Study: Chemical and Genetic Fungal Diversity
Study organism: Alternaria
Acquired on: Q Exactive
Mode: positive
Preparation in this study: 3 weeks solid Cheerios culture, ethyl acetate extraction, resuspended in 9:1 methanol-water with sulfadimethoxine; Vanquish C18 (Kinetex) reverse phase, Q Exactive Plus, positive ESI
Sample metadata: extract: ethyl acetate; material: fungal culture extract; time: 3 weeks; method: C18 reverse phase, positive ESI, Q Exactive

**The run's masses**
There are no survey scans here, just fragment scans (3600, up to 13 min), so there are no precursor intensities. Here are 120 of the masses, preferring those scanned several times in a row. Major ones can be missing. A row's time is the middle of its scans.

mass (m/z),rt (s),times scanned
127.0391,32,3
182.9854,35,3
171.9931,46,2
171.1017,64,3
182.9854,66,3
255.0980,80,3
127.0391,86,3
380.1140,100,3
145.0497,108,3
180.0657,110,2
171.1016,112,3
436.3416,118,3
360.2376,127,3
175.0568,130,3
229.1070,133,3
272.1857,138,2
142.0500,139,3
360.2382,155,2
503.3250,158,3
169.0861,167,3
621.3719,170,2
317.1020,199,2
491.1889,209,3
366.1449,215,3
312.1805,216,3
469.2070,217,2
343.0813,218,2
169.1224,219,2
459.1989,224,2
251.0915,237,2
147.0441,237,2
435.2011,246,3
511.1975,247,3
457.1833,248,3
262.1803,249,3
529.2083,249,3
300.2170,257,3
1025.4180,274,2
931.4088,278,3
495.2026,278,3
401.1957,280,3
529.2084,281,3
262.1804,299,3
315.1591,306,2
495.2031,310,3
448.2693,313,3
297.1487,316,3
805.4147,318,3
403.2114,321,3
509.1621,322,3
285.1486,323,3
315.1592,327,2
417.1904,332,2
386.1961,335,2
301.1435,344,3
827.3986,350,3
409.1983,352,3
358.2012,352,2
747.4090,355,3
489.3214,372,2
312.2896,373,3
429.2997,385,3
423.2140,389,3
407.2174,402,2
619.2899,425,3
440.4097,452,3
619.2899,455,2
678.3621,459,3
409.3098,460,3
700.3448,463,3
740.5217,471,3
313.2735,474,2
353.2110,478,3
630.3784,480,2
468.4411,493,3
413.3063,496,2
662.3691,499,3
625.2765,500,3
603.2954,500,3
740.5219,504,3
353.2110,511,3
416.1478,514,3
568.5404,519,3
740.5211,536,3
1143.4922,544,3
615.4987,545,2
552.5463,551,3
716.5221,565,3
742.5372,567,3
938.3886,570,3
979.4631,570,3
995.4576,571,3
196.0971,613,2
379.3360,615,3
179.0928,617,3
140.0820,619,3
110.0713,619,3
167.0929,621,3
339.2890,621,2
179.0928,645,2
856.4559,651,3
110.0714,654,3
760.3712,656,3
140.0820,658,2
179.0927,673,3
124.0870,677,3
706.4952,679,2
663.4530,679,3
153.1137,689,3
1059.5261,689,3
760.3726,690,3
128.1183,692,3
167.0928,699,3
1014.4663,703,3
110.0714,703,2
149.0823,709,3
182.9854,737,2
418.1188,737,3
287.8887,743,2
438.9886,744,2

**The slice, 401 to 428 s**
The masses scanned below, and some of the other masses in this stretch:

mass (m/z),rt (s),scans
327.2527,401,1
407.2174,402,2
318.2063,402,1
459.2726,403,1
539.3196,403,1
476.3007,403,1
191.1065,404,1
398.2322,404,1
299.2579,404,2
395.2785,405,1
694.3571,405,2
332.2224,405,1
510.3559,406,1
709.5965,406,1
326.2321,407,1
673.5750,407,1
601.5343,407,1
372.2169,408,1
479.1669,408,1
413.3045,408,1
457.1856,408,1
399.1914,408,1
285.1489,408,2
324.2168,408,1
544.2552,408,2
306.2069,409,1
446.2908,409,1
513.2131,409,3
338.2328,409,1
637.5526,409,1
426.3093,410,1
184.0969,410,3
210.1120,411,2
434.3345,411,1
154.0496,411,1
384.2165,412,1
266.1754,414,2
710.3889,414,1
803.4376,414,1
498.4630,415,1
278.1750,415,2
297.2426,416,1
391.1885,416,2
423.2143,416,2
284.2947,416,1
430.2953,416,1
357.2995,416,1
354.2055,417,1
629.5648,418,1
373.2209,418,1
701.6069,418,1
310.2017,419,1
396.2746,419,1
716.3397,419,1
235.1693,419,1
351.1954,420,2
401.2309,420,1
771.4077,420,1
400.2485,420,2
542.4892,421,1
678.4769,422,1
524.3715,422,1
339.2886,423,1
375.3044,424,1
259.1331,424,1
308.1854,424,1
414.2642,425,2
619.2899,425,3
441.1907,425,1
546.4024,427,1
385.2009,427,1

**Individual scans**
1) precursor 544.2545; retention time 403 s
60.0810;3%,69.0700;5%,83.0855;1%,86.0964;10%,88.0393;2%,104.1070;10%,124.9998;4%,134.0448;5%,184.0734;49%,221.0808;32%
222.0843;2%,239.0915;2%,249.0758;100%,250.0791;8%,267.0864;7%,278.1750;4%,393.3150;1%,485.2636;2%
Fragments with one fitting formula: 104.1070 C5H14NO+, 86.0964 C5H12N+, 69.0700 C5H9+.

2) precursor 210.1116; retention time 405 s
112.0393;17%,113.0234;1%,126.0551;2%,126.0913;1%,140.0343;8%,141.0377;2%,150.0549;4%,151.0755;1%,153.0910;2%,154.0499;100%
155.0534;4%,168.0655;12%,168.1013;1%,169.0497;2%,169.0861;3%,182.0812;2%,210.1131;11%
C11H16NO3+; most likely C11H15NO3 as [M+H]+. No structure assigned.
Peak assignments:
210.1131 = C11H16NO3+ precursor
168.0655 = C8H10NO3+ (loss of C3H6)
154.0499 = C7H8NO3+ (loss of C4H8)
150.0549 = C8H8NO2+ (loss of C3H8O)
140.0343 = C6H6NO3+ (loss of C5H10)
112.0393 = C5H6NO2+ (loss of C6H10O)

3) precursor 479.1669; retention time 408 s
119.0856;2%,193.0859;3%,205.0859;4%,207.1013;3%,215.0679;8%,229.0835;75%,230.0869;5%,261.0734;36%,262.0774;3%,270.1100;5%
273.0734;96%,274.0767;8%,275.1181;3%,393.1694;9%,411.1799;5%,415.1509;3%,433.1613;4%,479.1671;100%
C25H28NaO8+; most likely C25H28O8 as [M+Na]+. No structure assigned.
Peak assignments:
479.1671 = C25H28NaO8+ precursor
433.1613 = C24H26NaO6+ (loss of CH2O2)
411.1799 = C24H27O6+ (loss of CHNaO2)
393.1694 = C24H25O5+ (loss of CH3NaO3)
273.0734 = C13H14NaO5+
261.0734 = C12H14NaO5+
229.0835 = C12H14NaO3+
215.0679 = C11H12NaO3+
205.0859 = C12H13O3+

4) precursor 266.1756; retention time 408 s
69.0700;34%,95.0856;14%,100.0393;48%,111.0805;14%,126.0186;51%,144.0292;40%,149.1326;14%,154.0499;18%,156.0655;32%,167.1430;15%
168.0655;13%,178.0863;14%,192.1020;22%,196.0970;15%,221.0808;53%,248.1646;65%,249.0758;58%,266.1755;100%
C15H24NO3+; most likely C15H23NO3 as [M+H]+. No structure assigned.
Peak assignments:
266.1755 = C15H24NO3+ precursor
248.1646 = C15H22NO2+ (loss of H2O)
196.0970 = C10H14NO3+ (loss of C5H10)
192.1020 = C11H14NO2+ (loss of C4H10O)
178.0863 = C10H12NO2+ (loss of C5H12O)
168.0655 = C8H10NO3+ (loss of C7H14)
167.1430 = C11H19O+ (loss of C4H5NO2)
156.0655 = C7H10NO3+ (loss of C8H14)
154.0499 = C7H8NO3+ (loss of C8H16)
149.1326 = C11H17+ (loss of C4H7NO3)
126.0186 = C5H4NO3+ (loss of C10H20)
111.0805 = C7H11O+ (loss of C8H13NO2)
100.0393 = C4H6NO2+ (loss of C11H18O)
95.0856 = C7H11+ (loss of C8H13NO3)
69.0700 = C5H9+ (loss of C10H15NO3)

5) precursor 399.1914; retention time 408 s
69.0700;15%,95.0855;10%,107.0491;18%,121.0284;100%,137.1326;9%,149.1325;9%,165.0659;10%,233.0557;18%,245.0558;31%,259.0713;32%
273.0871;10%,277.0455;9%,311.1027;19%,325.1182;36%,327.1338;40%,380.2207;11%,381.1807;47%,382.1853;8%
Composition C22H27N2O5+; not identified further.
Peak assignments:
381.1807 = C22H25N2O4+ (loss of H2O)
327.1338 = C18H19N2O4+ (loss of C4H8O)
325.1182 = C18H17N2O4+ (loss of C4H10O)
311.1027 = C17H15N2O4+ (loss of C5H12O)
273.0871 = C14H13N2O4+ (loss of C8H14O)
259.0713 = C13H11N2O4+ (loss of C9H16O)
245.0558 = C12H9N2O4+ (loss of C10H18O)
233.0557 = C11H9N2O4+ (loss of C11H18O)
165.0659 = C8H9N2O2+
149.1325 = C11H17+
137.1326 = C10H17+
121.0284 = C7H5O2+
107.0491 = C7H7O+
95.0855 = C7H11+
69.0700 = C5H9+

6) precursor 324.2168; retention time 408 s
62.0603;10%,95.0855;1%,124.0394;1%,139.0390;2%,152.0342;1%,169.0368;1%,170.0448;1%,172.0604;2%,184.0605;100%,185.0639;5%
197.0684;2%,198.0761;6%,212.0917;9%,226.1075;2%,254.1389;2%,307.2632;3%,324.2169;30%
Ion formula probably C18H30NO4+.
Peak assignments:
324.2169 = C18H30NO4+ precursor
212.0917 = C10H14NO4+ (loss of C8H16)
198.0761 = C9H12NO4+ (loss of C9H18)
184.0605 = C8H10NO4+ (loss of C10H20)
62.0603 = C2H8NO+

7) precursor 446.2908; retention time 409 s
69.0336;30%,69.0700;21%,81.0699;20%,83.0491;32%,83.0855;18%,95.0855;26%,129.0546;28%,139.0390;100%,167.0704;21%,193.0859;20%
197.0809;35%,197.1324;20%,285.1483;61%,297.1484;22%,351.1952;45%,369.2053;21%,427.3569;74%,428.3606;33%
Ion formula probably C26H40NO5+.
Peak assignments:
369.2053 = C23H29O4+
351.1952 = C23H27O3+
285.1483 = C18H21O3+ (loss of C8H19NO2)
197.1324 = C15H17+
197.0809 = C10H13O4+
193.0859 = C11H13O3+
167.0704 = C9H11O3+
139.0390 = C7H7O3+
129.0546 = C6H9O3+
95.0855 = C7H11+
83.0855 = C6H11+
83.0491 = C5H7O+
81.0699 = C6H9+
69.0700 = C5H9+
69.0336 = C4H5O+

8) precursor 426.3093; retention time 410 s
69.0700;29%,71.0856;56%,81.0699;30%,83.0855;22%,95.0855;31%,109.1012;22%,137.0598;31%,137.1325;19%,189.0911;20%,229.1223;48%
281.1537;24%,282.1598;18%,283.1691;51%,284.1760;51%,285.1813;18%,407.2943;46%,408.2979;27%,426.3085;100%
Ion formula probably C28H41O3+. The selected precursor is its M+1 isotope peak.

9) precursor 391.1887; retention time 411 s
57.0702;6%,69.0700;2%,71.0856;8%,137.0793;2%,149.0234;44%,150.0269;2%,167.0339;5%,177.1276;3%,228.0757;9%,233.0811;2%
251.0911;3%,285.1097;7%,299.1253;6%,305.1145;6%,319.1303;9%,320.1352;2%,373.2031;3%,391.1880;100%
Ion formula probably C23H28NaO4+. This ion alone may not settle the call.
Peak assignments:
391.1880 = C23H28NaO4+ precursor
319.1303 = C19H20NaO3+ (loss of C4H8O)
305.1145 = C18H18NaO3+ (loss of C5H10O)
299.1253 = C16H20NaO4+ (loss of C7H8)
285.1097 = C15H18NaO4+ (loss of C8H10)
233.0811 = C13H13O4+ (loss of C10H15Na)
228.0757 = C12H13NaO3+•
177.1276 = C12H17O+
167.0339 = C8H7O4+
149.0234 = C8H5O3+
71.0856 = C5H11+
69.0700 = C5H9+
57.0702 = C4H9+

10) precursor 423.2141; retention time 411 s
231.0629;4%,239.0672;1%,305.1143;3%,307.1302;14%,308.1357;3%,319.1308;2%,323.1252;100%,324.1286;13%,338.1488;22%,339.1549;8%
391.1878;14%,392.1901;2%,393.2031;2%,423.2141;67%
Ion formula probably C24H32NaO5+.
Peak assignments:
423.2141 = C24H32NaO5+ precursor
391.1878 = C23H28NaO4+ (loss of CH4O)
338.1488 = C19H23NaO4+•
323.1252 = C18H20NaO4+ (loss of C6H12O)
307.1302 = C18H20NaO3+ (loss of C6H12O2)
231.0629 = C11H12NaO4+ (loss of C13H20O)

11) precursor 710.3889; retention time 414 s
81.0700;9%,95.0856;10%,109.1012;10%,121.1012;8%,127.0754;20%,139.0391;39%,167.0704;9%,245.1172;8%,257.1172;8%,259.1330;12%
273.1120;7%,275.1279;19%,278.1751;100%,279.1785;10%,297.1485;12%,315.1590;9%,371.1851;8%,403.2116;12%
Tentative formulas, best first: C40H56NO10+, score 0.24. Fragments with one fitting formula: 139.0391 C7H7O3+, 127.0754 C7H11O2+, 121.1012 C9H13+, 109.1012 C8H13+, 95.0856 C7H11+, 81.0700 C6H9+.

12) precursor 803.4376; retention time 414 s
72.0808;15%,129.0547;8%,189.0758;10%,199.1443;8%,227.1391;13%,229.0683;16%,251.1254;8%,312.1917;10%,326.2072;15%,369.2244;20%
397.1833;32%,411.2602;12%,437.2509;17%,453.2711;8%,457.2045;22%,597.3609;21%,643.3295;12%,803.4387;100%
Fragments with one fitting formula: 129.0547 C6H9O3+, 72.0808 C4H10N+.

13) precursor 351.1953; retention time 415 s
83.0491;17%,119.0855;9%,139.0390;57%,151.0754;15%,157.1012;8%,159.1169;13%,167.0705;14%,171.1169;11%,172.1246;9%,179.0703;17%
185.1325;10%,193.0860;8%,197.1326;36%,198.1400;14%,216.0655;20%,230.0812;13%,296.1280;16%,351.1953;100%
Ion formula probably C23H27O3+.
Peak assignments:
351.1953 = C23H27O3+ precursor
198.1400 = C15H18+•
197.1326 = C15H17+ (loss of C8H10O3)
193.0860 = C11H13O3+ (loss of C12H14)
185.1325 = C14H17+ (loss of C9H10O3)
179.0703 = C10H11O3+ (loss of C13H16)
172.1246 = C13H16+•
171.1169 = C13H15+ (loss of C10H12O3)
167.0705 = C9H11O3+ (loss of C14H16)
159.1169 = C12H15+ (loss of C11H12O3)
157.1012 = C12H13+ (loss of C11H14O3)
151.0754 = C9H11O2+
139.0390 = C7H7O3+
119.0855 = C9H11+
83.0491 = C5H7O+

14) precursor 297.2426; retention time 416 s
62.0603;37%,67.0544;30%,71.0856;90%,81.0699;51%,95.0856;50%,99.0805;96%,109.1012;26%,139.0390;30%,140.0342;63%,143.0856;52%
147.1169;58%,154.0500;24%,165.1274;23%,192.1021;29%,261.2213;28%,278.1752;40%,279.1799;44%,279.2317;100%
Composition C18H33O3+; not identified further.
Peak assignments:
279.2317 = C18H31O2+ (loss of H2O)
261.2213 = C18H29O+ (loss of 2 H2O)
165.1274 = C11H17O+ (loss of C7H16O2)
147.1169 = C11H15+
143.0856 = C11H11+
109.1012 = C8H13+ (loss of C10H20O3)
99.0805 = C6H11O+ (loss of C12H22O2)
95.0856 = C7H11+
81.0699 = C6H9+
71.0856 = C5H11+
67.0544 = C5H7+

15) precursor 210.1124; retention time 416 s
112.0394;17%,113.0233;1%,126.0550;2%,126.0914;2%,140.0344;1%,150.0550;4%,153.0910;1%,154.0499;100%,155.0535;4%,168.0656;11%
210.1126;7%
Composition C11H16NO3+; not identified further.
Peak assignments:
210.1126 = C11H16NO3+ precursor
168.0656 = C8H10NO3+ (loss of C3H6)
154.0499 = C7H8NO3+ (loss of C4H8)
150.0550 = C8H8NO2+ (loss of C3H8O)
112.0394 = C5H6NO2+ (loss of C6H10O)

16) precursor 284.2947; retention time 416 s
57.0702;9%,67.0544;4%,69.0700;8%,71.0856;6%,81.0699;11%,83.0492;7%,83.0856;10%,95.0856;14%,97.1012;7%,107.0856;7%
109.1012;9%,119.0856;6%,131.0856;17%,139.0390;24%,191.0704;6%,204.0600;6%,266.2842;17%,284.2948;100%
Composition C18H38NO+; not identified further.
Peak assignments:
284.2948 = C18H38NO+ precursor
266.2842 = C18H36N+ (loss of H2O)
109.1012 = C8H13+
107.0856 = C8H11+
97.1012 = C7H13+ (loss of C11H25NO)
95.0856 = C7H11+
83.0856 = C6H11+
83.0492 = C5H7O+
81.0699 = C6H9+
71.0856 = C5H11+
69.0700 = C5H9+
67.0544 = C5H7+
57.0702 = C4H9+

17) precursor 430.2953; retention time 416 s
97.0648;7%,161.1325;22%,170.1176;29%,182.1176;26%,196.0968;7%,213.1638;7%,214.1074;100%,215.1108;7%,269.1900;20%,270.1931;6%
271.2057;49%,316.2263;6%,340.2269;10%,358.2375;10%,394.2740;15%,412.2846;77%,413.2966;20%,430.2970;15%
[M+H]+ of C26H39NO4; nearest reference C1(C)(C2C=CC3CC(C)CC(C)C3C2C(=O)c2c(O)c(C(C)CC)n(C)c2O)OC1C, or a close isomer.
Peak assignments:
430.2970 = C26H40NO4+ precursor
412.2846 = C26H38NO3+ (loss of H2O)
394.2740 = C26H36NO2+ (loss of 2 H2O)
358.2375 = C22H32NO3+ (loss of C4H8O)
340.2269 = C22H30NO2+ (loss of C4H10O2)
316.2263 = C20H30NO2+ (loss of C6H10O2)
214.1074 = C10H16NO4+
213.1638 = C16H21+
196.0968 = C10H14NO3+
182.1176 = C10H16NO2+
170.1176 = C9H16NO2+
161.1325 = C12H17+
97.0648 = C6H9O+

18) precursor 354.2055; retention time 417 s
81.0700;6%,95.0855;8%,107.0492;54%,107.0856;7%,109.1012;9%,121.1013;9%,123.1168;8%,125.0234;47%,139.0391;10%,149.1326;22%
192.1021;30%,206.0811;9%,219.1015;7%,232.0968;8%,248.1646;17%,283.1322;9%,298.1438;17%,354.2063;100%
Tentative formulas, best first: C22H28NO3+, score 0.75; C14H32N3O5S+, score 0.21. The first would be C22H27NO3 as [M+H]+. If C22H28NO3+: fragment formulas: 298.1438 C18H20NO3+, 283.1322 C18H19O3+, 248.1646 C15H22NO2+, 232.0968 C13H14NO3+, 219.1015 C13H15O3+, 206.0811 C11H12NO3+, 192.1021 C11H14NO2+, 149.1326 C11H17+, 139.0391 C7H7O3+, 125.0234 C6H5O3+, 123.1168 C9H15+, 121.1013 C9H13+, 109.1012 C8H13+, 107.0856 C8H11+, 107.0492 C7H7O+, 95.0855 C7H11+, 81.0700 C6H9+. Mass differences fit C4H8 to 298.1438.

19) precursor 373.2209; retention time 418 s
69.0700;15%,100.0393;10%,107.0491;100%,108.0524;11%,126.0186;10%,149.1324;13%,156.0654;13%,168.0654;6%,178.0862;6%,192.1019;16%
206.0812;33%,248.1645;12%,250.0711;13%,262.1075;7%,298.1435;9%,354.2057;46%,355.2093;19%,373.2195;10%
Fragments with one fitting formula: 168.0654 C8H10NO3+, 156.0654 C7H10NO3+, 149.1324 C11H17+, 126.0186 C5H4NO3+, 107.0491 C7H7O+, 100.0393 C4H6NO2+, 69.0700 C5H9+.

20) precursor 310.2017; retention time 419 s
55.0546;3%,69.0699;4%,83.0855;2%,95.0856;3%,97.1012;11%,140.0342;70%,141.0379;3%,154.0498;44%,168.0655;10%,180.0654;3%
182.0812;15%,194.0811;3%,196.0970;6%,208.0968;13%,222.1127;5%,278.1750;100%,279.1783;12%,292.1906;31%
Composition C17H28NO4+; not identified further.
Peak assignments:
292.1906 = C17H26NO3+ (loss of H2O)
278.1750 = C16H24NO3+ (loss of CH4O)
222.1127 = C12H16NO3+ (loss of C5H12O)
208.0968 = C11H14NO3+ (loss of C6H14O)
196.0970 = C10H14NO3+ (loss of C7H14O)
182.0812 = C9H12NO3+ (loss of C8H16O)
168.0655 = C8H10NO3+ (loss of C9H18O)
154.0498 = C7H8NO3+ (loss of C10H20O)
140.0342 = C6H6NO3+ (loss of C11H22O)
97.1012 = C7H13+

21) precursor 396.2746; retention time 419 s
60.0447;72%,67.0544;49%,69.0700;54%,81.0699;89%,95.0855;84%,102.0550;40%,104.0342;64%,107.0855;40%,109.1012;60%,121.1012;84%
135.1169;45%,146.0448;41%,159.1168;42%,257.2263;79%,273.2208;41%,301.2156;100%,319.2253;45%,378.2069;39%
Composition C22H38NO5+; not identified further.
Peak assignments:
301.2156 = C20H29O2+
273.2208 = C19H29O+ (loss of C3H9NO4)
257.2263 = C19H29+ (loss of C3H9NO5)
159.1168 = C12H15+
146.0448 = C5H8NO4+
135.1169 = C10H15+
121.1012 = C9H13+
109.1012 = C8H13+
107.0855 = C8H11+
104.0342 = C3H6NO3+
102.0550 = C4H8NO2+
95.0855 = C7H11+
81.0699 = C6H9+
69.0700 = C5H9+
67.0544 = C5H7+
60.0447 = C2H6NO+

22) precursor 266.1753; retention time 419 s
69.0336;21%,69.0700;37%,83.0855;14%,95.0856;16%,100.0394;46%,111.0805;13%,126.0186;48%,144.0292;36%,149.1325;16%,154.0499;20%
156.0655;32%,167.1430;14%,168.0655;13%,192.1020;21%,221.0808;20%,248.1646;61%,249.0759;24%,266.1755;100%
Composition C15H24NO3+; not identified further.
Peak assignments:
266.1755 = C15H24NO3+ precursor
248.1646 = C15H22NO2+ (loss of H2O)
192.1020 = C11H14NO2+ (loss of C4H10O)
168.0655 = C8H10NO3+ (loss of C7H14)
167.1430 = C11H19O+ (loss of C4H5NO2)
156.0655 = C7H10NO3+ (loss of C8H14)
154.0499 = C7H8NO3+ (loss of C8H16)
149.1325 = C11H17+ (loss of C4H7NO3)
126.0186 = C5H4NO3+ (loss of C10H20)
111.0805 = C7H11O+ (loss of C8H13NO2)
100.0394 = C4H6NO2+ (loss of C11H18O)
95.0856 = C7H11+ (loss of C8H13NO3)
83.0855 = C6H11+ (loss of C9H13NO3)
69.0700 = C5H9+ (loss of C10H15NO3)
69.0336 = C4H5O+ (loss of C11H19NO2)

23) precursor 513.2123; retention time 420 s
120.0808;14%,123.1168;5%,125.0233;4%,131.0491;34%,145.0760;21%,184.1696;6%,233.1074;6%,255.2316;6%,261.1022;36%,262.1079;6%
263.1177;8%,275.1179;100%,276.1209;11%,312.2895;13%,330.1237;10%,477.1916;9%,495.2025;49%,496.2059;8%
C29H29N4O5+; most likely C29H28N4O5 as [M+H]+. No structure assigned. Likely class: Carboxylic acids and derivatives.
Peak assignments:
495.2025 = C29H27N4O4+ (loss of H2O)
477.1916 = C29H25N4O3+ (loss of 2 H2O)
330.1237 = C20H16N3O2+ (loss of C9H13NO3)
275.1179 = C18H15N2O+
263.1177 = C17H15N2O+
261.1022 = C17H13N2O+
233.1074 = C16H13N2+
145.0760 = C9H9N2+
131.0491 = C9H7O+
123.1168 = C9H15+
120.0808 = C8H10N+

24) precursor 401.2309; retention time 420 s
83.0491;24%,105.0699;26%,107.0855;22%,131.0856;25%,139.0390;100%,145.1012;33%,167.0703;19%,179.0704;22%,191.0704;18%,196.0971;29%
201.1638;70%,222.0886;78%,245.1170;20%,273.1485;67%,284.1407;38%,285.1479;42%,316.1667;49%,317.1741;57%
Ion formula probably C22H34NaO5+. This scan alone may not settle the call.
Peak assignments:
317.1741 = C19H25O4+
273.1485 = C17H21O3+
245.1170 = C15H17O3+
222.0886 = C12H14O4+•
201.1638 = C15H21+
191.0704 = C11H11O3+
179.0704 = C10H11O3+
167.0703 = C9H11O3+
145.1012 = C11H13+
139.0390 = C7H7O3+
131.0856 = C10H11+
107.0855 = C8H11+
105.0699 = C8H9+
83.0491 = C5H7O+

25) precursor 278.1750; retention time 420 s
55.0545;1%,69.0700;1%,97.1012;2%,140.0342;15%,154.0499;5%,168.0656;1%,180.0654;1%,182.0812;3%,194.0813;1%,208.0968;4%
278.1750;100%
Composition C16H24NO3+; not identified further.
Peak assignments:
278.1750 = C16H24NO3+ precursor
208.0968 = C11H14NO3+ (loss of C5H10)
194.0813 = C10H12NO3+ (loss of C6H12)
182.0812 = C9H12NO3+ (loss of C7H12)
180.0654 = C9H10NO3+ (loss of C7H14)
168.0656 = C8H10NO3+ (loss of C8H14)
154.0499 = C7H8NO3+ (loss of C9H16)
140.0342 = C6H6NO3+ (loss of C10H18)
97.1012 = C7H13+ (loss of C9H11NO3)
69.0700 = C5H9+

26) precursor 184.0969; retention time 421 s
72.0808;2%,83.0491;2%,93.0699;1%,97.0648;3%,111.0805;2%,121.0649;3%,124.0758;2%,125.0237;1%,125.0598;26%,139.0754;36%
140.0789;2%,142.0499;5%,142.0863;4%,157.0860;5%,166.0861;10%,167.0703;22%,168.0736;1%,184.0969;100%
C9H14NO3+; most likely C9H13NO3 as [M+H]+. No structure assigned.
Structure candidates for C9H13NO3 [M+H]+, most likely first:
3-Aipta, CC(=O)C1=C(O)C(C(C)C)NC1=O (0.15)
not listed (0.85)
Peak assignments:
184.0969 = C9H14NO3+ precursor
167.0703 = C9H11O3+ (loss of NH3)
166.0861 = C9H12NO2+ (loss of H2O)
157.0860 = C8H13O3+ (loss of HCN)
142.0863 = C7H12NO2+ (loss of C2H2O)
142.0499 = C6H8NO3+ (loss of C3H6)
139.0754 = C8H11O2+ (loss of CH3NO)
125.0598 = C7H9O2+ (loss of C2H5NO)
124.0758 = C7H10NO+ (loss of C2H4O2)
121.0649 = C8H9O+ (loss of CH5NO2)
111.0805 = C7H11O+ (loss of C2H3NO2)
97.0648 = C6H9O+ (loss of C3H5NO2)
83.0491 = C5H7O+ (loss of C4H7NO2)
72.0808 = C4H10N+ (loss of C5H4O3)

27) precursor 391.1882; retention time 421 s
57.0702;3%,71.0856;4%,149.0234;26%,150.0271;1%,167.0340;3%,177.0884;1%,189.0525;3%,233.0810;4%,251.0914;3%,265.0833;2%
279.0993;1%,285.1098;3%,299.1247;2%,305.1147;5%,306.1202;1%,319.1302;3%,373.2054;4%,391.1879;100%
Ion formula probably C23H28NaO4+. This ion alone may not settle the call.
Peak assignments:
391.1879 = C23H28NaO4+ precursor
319.1302 = C19H20NaO3+ (loss of C4H8O)
305.1147 = C18H18NaO3+ (loss of C5H10O)
299.1247 = C16H20NaO4+ (loss of C7H8)
285.1098 = C15H18NaO4+ (loss of C8H10)
279.0993 = C16H16NaO3+ (loss of C7H12O)
265.0833 = C15H14NaO3+ (loss of C8H14O)
233.0810 = C13H13O4+ (loss of C10H15Na)
189.0525 = C9H10NaO3+
167.0340 = C8H7O4+
149.0234 = C8H5O3+
71.0856 = C5H11+
57.0702 = C4H9+

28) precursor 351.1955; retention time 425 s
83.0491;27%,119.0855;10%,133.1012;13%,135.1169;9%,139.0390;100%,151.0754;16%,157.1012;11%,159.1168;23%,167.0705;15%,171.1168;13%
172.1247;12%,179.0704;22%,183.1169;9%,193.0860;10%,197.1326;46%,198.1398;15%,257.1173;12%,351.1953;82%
Ion formula probably C23H27O3+.
Peak assignments:
351.1953 = C23H27O3+ precursor
257.1173 = C16H17O3+ (loss of C7H10)
198.1398 = C15H18+•
197.1326 = C15H17+ (loss of C8H10O3)
193.0860 = C11H13O3+ (loss of C12H14)
183.1169 = C14H15+ (loss of C9H12O3)
179.0704 = C10H11O3+ (loss of C13H16)
172.1247 = C13H16+•
171.1168 = C13H15+ (loss of C10H12O3)
167.0705 = C9H11O3+ (loss of C14H16)
159.1168 = C12H15+ (loss of C11H12O3)
157.1012 = C12H13+ (loss of C11H14O3)
151.0754 = C9H11O2+
139.0390 = C7H7O3+
135.1169 = C10H15+
133.1012 = C10H13+
119.0855 = C9H11+
83.0491 = C5H7O+

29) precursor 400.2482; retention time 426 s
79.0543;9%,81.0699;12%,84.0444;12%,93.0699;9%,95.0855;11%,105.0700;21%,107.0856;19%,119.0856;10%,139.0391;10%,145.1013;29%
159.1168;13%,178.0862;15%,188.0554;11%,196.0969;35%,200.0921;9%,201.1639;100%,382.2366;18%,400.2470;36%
C24H33NO4, [M+H]+: Altersetin or an isomer (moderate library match). CC=CC=CC1C=CC2CC(C)CCC2C1(C)C(O)=C1C(=O)C(C(C)O)N=C1O The isomer CC=CC=CC1C=CC2CC(C)CCC2C1(C)C(=O)c1c(O)[nH]c(C(C)O)c1O fits about as well. Class: Organoheterocyclic compounds > Pyrrolines.
Peak assignments:
400.2470 = C24H34NO4+ precursor
382.2366 = C24H32NO3+ (loss of H2O)
201.1639 = C15H21+ (loss of C9H13NO4)
196.0969 = C10H14NO3+
178.0862 = C10H12NO2+
159.1168 = C12H15+
145.1013 = C11H13+
119.0856 = C9H11+
107.0856 = C8H11+
105.0700 = C8H9+
95.0855 = C7H11+
93.0699 = C7H9+
84.0444 = C4H6NO+
81.0699 = C6H9+
79.0543 = C6H7+

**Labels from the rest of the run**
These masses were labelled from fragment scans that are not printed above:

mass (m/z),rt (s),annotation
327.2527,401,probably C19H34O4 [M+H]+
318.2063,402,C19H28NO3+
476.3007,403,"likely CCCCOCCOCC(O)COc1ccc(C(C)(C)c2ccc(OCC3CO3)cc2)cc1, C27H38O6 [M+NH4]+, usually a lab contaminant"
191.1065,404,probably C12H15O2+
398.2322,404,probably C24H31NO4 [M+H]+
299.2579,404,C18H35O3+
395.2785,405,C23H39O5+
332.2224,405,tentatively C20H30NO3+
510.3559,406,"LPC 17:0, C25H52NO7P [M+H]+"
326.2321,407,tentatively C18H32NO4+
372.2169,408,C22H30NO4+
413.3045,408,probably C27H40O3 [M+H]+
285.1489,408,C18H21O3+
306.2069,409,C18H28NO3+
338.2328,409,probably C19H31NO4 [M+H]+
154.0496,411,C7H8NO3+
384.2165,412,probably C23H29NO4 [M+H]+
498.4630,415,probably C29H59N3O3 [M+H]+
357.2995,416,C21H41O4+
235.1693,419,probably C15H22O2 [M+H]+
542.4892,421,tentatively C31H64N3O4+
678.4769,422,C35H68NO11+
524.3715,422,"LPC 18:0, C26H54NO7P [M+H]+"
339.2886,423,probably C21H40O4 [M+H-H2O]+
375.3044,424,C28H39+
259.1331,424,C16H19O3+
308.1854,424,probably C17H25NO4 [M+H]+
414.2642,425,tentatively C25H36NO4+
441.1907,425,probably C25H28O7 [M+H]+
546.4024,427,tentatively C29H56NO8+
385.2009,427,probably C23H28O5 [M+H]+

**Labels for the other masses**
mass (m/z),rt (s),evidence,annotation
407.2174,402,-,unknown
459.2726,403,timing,"probably [M+H]+ of the molecule that gives 476.3007 (C27H38O6), usually a lab contaminant"
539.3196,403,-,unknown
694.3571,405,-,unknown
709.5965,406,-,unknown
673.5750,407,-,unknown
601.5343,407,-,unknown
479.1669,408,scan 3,probably C25H28O8 [M+Na]+
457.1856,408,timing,probably [M+H]+ of the molecule that gives 479.1669 (C25H28O8)
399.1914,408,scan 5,C22H27N2O5+
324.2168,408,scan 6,tentatively C18H30NO4+
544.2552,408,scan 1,unknown
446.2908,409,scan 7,tentatively C26H40NO5+
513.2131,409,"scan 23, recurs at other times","probably C29H28N4O5 [M+H]+ (perhaps background, or a peak's tail)"
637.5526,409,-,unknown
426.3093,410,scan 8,perhaps an isotope peak of C28H41O3+
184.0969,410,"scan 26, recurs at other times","probably C9H13NO3 [M+H]+ (perhaps background, or a peak's tail)"
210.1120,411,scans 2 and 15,probably C11H15NO3 [M+H]+
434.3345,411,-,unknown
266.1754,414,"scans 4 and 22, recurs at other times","probably C15H23NO3 [M+H]+ (perhaps background, or a peak's tail)"
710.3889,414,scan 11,unknown
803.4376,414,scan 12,unknown
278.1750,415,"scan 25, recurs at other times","C16H24NO3+ (perhaps background, or a peak's tail)"
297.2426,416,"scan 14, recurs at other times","C18H33O3+ (perhaps background, or a peak's tail)"
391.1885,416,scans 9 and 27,tentatively C23H28NaO4+
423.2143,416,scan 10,tentatively C24H32NaO5+
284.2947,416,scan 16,C18H38NO+
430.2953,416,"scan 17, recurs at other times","tentatively CCC(C)c1c(O)c(C(=O)C2C3C(C)CC(C)CC3C=CC2C2(C)OC2C)c(O)n1C or an isomer, C26H39NO4 [M+H]+ (perhaps background, or a peak's tail)"
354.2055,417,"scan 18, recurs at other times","unknown (perhaps background, or a peak's tail)"
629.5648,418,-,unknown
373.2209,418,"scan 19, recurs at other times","unknown (perhaps background, or a peak's tail)"
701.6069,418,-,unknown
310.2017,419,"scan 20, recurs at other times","C17H28NO4+ (perhaps background, or a peak's tail)"
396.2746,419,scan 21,C22H38NO5+
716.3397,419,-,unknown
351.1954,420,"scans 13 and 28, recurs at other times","tentatively C23H27O3+ (perhaps background, or a peak's tail)"
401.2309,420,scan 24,tentatively C22H34NaO5+
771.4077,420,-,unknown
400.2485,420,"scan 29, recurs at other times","tentatively Altersetin or an isomer, C24H33NO4 [M+H]+ (perhaps background, or a peak's tail)"
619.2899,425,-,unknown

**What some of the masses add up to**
- At 403 s, 2 masses probably come from one molecule, likely CCCCOCCOCC(O)COc1ccc(C(C)(C)c2ccc(OCC3CO3)cc2)cc1 (C27H38O6), usually a lab contaminant: 476.3007 [M+NH4]+ and 459.2726 [M+H]+.
- At 408 s, 2 masses probably come from one molecule, C25H28O8: 479.1669 [M+Na]+ and 457.1856 [M+H]+.